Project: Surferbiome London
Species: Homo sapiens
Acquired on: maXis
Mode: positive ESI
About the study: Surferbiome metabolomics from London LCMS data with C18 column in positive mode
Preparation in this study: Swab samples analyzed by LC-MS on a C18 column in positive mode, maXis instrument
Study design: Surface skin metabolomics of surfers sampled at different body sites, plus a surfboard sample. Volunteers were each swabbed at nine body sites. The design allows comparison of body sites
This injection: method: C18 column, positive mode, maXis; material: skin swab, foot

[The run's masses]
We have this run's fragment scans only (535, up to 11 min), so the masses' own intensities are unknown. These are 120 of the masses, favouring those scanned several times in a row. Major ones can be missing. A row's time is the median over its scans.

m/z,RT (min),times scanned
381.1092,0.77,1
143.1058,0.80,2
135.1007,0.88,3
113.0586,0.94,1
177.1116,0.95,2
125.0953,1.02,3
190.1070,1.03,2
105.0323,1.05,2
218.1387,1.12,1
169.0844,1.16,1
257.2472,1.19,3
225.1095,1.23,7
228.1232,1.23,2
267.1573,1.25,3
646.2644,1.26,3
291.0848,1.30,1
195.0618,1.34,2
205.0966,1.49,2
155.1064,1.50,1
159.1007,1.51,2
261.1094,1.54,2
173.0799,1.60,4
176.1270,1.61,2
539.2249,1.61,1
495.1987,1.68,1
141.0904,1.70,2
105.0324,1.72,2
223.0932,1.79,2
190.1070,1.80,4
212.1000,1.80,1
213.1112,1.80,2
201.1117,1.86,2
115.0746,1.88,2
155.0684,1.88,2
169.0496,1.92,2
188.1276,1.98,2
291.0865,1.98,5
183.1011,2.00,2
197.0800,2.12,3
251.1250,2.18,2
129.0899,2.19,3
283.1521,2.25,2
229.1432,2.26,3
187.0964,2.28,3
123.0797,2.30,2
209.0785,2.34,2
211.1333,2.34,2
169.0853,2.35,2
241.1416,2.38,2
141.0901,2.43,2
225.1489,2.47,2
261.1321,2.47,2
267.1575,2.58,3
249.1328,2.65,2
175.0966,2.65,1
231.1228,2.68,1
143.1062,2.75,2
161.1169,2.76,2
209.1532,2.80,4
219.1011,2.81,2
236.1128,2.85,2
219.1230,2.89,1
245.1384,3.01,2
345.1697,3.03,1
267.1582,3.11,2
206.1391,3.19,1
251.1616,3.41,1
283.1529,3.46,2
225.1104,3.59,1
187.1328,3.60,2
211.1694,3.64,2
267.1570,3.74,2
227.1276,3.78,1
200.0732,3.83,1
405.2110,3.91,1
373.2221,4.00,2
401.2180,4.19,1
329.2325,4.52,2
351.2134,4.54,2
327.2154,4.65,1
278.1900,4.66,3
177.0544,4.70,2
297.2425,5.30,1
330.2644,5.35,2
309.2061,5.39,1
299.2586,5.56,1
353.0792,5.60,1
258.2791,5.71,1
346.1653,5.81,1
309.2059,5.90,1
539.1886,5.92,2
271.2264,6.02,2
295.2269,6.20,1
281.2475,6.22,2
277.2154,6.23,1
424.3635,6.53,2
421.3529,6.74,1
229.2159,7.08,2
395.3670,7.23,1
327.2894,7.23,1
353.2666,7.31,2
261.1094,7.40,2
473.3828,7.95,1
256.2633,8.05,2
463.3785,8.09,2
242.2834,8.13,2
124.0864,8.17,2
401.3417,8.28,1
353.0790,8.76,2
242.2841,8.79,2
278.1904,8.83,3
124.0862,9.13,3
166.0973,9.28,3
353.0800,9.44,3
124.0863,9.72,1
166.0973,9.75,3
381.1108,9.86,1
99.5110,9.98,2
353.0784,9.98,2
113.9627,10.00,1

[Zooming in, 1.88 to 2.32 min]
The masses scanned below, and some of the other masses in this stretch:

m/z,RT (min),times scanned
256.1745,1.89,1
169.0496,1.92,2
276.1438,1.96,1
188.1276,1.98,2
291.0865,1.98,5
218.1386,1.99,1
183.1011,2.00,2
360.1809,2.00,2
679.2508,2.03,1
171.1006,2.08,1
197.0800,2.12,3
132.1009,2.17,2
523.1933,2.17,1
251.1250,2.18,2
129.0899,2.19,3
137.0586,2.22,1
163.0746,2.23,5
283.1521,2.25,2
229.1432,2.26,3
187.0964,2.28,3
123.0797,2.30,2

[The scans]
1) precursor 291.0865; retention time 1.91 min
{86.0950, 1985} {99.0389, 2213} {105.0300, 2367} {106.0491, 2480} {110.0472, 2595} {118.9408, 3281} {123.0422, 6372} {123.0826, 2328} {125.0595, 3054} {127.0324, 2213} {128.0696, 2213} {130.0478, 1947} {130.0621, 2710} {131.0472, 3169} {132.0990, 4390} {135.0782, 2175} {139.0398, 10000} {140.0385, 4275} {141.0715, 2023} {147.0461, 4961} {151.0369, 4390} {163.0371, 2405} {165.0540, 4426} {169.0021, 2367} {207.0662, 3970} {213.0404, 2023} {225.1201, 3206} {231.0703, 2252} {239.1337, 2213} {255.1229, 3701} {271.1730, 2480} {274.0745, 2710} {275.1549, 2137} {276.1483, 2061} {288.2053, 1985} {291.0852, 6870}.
By mass alone: 125.0595 C7H9O2+, 106.0491 C3H8NO3+.

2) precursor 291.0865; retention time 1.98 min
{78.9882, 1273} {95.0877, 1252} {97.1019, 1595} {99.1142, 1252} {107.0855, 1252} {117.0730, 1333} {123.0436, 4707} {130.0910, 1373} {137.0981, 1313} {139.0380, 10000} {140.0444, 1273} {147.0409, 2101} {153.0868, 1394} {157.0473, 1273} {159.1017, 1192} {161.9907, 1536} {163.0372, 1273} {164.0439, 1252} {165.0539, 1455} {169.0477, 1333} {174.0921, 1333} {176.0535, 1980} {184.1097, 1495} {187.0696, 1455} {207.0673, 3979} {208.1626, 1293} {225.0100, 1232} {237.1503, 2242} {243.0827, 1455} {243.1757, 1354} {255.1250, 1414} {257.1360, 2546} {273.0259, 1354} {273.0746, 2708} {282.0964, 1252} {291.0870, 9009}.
Tentatively epicatechin, Oc1cc(O)c2c(c1)OC(c1ccc(O)c(O)c1)C(O)C2 or a related isomer (C15H14O6, [M+H]+). Some main peaks are unassigned, so the spectrum may be mixed.

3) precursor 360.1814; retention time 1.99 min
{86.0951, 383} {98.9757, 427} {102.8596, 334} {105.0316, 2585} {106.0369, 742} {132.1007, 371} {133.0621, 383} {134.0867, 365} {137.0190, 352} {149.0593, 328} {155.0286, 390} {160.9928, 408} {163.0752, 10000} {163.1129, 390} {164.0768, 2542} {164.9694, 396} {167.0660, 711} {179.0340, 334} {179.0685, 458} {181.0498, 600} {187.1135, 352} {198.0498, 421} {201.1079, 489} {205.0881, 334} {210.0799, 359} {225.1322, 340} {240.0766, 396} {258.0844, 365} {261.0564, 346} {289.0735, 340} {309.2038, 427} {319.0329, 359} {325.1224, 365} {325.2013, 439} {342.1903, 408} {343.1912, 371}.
Composition C20H26NO5+; not identified further.
Peak assignments:
181.0498: C9H9O4+ (loss of C11H17NO)
179.0685: C10H11O3+ (loss of C10H15NO2)
163.0752: C10H11O2+ (loss of C10H15NO3)

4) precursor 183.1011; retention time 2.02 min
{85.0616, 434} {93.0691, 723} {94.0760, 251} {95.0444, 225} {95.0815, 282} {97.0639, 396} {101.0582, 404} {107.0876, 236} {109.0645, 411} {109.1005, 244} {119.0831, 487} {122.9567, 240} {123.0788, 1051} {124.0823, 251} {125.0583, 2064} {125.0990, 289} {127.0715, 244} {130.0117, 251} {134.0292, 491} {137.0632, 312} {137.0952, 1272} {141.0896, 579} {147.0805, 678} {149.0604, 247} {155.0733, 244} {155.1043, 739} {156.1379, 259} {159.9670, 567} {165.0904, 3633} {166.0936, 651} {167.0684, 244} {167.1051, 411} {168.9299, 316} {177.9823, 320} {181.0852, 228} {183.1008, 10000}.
Ion C10H15O3+, likely [M+H]+ of C10H14O3; structure open.
Peak assignments:
183.1008: C10H15O3+ precursor
165.0904: C10H13O2+ (loss of H2O)
147.0805: C10H11O+ (loss of 2 H2O)
141.0896: C8H13O2+ (loss of C2H2O)
137.0952: C9H13O+ (loss of CH2O2)
125.0583: C7H9O2+ (loss of C3H6O)
109.1005: C8H13+ (loss of C2H2O3)
109.0645: C7H9O+ (loss of C3H6O2)
97.0639: C6H9O+ (loss of C4H6O2)
93.0691: C7H9+ (loss of C3H6O3)

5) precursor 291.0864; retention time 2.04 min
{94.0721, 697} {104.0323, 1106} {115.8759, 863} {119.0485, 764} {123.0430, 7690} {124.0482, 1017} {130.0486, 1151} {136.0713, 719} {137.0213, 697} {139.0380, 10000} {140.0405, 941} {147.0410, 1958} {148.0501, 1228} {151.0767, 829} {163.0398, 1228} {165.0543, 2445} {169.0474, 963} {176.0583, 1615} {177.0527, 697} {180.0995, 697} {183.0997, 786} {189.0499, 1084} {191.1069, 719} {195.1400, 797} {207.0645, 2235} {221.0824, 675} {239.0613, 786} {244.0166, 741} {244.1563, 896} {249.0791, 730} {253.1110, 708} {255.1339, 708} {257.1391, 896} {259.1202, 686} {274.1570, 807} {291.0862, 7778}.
[M+H]+ of C15H14O6; best candidate, uncertain: epicatechin, Oc1cc(O)c2c(c1)OC(c1ccc(O)c(O)c1)C(O)C2. Class: Flavonoids.
Candidates for C15H14O6 [M+H]+, with the chance of each:
epicatechin, Oc1cc(O)c2c(c1)OC(c1ccc(O)c(O)c1)C(O)C2 (0.56)
3`,4,4`,5,7-Pentahydroxyflavan, Oc1cc(O)c2c(c1)OC(c1ccc(O)c(O)c1)CC2O (0.05)
2-(2,3-dihydroxyphenyl)-3,4-dihydro-2H-chromene-3,5,7-triol, Oc1cc(O)c2c(c1)OC(c1cccc(O)c1O)C(O)C2 (0.04)
none of these (0.35)
Peak assignments:
291.0862: C15H15O6+ precursor
207.0645: C11H11O4+ (loss of C4H4O2)
191.1069: C12H15O2+ (loss of C3O4)
165.0543: C9H9O3+ (loss of C6H6O3)
139.0380: C7H7O3+ (loss of C8H8O3)
123.0430: C7H7O2+ (loss of C8H8O4)
119.0485: C8H7O+ (loss of C7H8O5)

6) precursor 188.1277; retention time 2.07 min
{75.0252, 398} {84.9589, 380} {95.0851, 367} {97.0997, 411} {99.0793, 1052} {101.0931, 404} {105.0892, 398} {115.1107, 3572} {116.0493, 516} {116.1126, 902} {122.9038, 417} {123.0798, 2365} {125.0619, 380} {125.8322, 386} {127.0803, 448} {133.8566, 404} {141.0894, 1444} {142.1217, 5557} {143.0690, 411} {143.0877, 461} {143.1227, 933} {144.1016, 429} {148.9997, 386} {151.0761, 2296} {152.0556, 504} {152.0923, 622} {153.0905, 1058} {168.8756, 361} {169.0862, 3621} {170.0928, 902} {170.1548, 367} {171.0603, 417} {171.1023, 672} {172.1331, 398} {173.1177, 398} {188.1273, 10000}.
Ion C9H18NO3+, likely [M+H]+ of C9H17NO3; structure open.
Peak assignments:
188.1273: C9H18NO3+ precursor
153.0905: C9H13O2+ (loss of H2O + NH3)
144.1016: C7H14NO2+ (loss of C2H4O)
143.0690: C7H11O3+ (loss of C2H7N)
142.1217: C8H16NO+ (loss of CH2O2)
141.0894: C8H13O2+ (loss of CH5NO)
123.0798: C8H11O+
115.1107: C7H15O+ (loss of C2H3NO2)
99.0793: C6H11O+ (loss of C3H7NO2)
95.0851: C7H11+ (loss of C2H7NO3)

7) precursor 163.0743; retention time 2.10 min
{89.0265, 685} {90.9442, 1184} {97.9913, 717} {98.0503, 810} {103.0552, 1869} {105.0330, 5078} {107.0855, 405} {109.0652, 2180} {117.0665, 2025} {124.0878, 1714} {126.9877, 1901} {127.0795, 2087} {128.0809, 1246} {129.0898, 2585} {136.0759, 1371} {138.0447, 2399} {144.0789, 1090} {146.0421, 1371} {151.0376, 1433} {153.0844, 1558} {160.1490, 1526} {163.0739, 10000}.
Ion formula probably C10H11O2+. A better scan would help confirm this.

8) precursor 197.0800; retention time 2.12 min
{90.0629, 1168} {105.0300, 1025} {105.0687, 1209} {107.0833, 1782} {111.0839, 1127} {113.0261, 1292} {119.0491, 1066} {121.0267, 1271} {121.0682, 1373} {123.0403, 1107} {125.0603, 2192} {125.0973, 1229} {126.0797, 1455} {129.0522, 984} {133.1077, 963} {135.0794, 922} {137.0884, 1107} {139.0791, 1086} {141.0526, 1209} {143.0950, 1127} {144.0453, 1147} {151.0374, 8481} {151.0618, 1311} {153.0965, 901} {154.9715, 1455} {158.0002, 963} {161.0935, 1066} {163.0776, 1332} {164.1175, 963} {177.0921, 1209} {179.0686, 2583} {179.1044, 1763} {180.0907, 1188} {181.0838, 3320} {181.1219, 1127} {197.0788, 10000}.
Composition C10H13O4+; not identified further. A better scan would help confirm this.

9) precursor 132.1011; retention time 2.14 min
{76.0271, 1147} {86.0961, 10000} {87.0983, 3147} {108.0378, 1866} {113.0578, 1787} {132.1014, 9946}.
Tentatively Leucine, CC(C)CC(N)C(=O)O or a related isomer (C6H13NO2, [M+H]+). Class: Carboxylic acids and derivatives. A better scan would help confirm this.
Peak assignments:
132.1014: C6H14NO2+ precursor
86.0961: C5H12N+ (loss of CH2O2)

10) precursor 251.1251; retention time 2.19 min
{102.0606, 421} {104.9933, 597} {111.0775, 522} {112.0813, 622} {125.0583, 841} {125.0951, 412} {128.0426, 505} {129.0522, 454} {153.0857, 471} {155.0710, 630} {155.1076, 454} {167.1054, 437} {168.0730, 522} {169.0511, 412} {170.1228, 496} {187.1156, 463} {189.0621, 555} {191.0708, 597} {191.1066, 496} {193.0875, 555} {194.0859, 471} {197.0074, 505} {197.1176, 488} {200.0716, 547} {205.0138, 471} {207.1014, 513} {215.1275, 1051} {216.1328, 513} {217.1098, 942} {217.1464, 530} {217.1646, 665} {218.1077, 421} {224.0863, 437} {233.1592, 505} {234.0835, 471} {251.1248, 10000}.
Ion formula probably C12H20NaO4+. This ion alone may not settle the call.

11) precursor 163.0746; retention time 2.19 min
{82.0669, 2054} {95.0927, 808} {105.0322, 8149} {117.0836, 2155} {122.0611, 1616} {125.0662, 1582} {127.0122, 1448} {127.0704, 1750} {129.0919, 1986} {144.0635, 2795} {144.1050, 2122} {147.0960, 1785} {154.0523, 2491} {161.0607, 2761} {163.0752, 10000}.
Ion formula probably C10H11O2+. A better scan would help confirm this.

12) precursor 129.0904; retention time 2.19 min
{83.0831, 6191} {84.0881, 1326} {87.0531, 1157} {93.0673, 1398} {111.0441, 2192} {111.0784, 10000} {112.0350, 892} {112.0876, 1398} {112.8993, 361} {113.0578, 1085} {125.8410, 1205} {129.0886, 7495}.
Precursor loses H2O to 111.0784.

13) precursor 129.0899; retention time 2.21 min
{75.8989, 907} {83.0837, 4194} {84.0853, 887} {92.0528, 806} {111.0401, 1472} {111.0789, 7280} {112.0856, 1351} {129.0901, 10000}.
Precursor loses H2O to 111.0789, CH2O2 to 83.0837. By mass alone: 112.0856 C5H10N3+.

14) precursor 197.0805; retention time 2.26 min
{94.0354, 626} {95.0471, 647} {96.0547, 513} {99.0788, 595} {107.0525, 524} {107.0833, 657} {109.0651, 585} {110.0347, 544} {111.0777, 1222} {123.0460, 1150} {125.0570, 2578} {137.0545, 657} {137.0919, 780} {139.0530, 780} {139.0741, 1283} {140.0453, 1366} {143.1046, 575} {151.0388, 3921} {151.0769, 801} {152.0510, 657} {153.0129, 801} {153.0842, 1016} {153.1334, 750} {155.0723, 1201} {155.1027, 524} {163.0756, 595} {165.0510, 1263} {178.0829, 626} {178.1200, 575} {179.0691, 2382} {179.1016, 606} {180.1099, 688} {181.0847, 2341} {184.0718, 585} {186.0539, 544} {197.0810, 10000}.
Composition C10H13O4+; not identified further.

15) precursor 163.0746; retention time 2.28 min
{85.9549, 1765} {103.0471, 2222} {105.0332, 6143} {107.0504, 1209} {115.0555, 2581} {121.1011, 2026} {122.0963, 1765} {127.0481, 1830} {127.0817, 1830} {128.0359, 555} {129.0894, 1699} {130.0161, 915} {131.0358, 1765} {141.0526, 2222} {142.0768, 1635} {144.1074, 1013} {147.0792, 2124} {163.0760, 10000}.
Ion formula probably C10H11O2+. A better scan would help confirm this.

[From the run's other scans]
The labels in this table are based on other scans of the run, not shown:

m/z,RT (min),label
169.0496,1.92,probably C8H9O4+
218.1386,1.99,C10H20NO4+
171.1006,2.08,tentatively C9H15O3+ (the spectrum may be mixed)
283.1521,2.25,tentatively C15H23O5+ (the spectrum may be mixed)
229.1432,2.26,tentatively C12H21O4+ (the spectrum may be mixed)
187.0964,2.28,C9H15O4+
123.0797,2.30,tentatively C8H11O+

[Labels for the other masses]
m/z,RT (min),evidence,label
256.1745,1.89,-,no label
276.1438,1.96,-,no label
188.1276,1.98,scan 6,probably C9H17NO3 [M+H]+
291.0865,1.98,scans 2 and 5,"tentatively epicatechin or an isomer, C15H14O6 [M+H]+ (the spectrum may be mixed)"
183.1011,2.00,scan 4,probably C10H14O3 [M+H]+
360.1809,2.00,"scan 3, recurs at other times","C20H26NO5+ (perhaps background, or a peak's tail)"
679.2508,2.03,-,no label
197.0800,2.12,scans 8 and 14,probably C10H13O4+
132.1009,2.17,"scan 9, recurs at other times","tentatively Leucine or an isomer, C6H13NO2 [M+H]+ (perhaps background, or a peak's tail)"
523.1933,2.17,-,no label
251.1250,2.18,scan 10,tentatively C12H20NaO4+
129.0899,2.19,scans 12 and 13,no label
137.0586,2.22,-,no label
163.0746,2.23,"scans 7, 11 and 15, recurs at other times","tentatively C10H11O2+ (perhaps background, or a peak's tail)"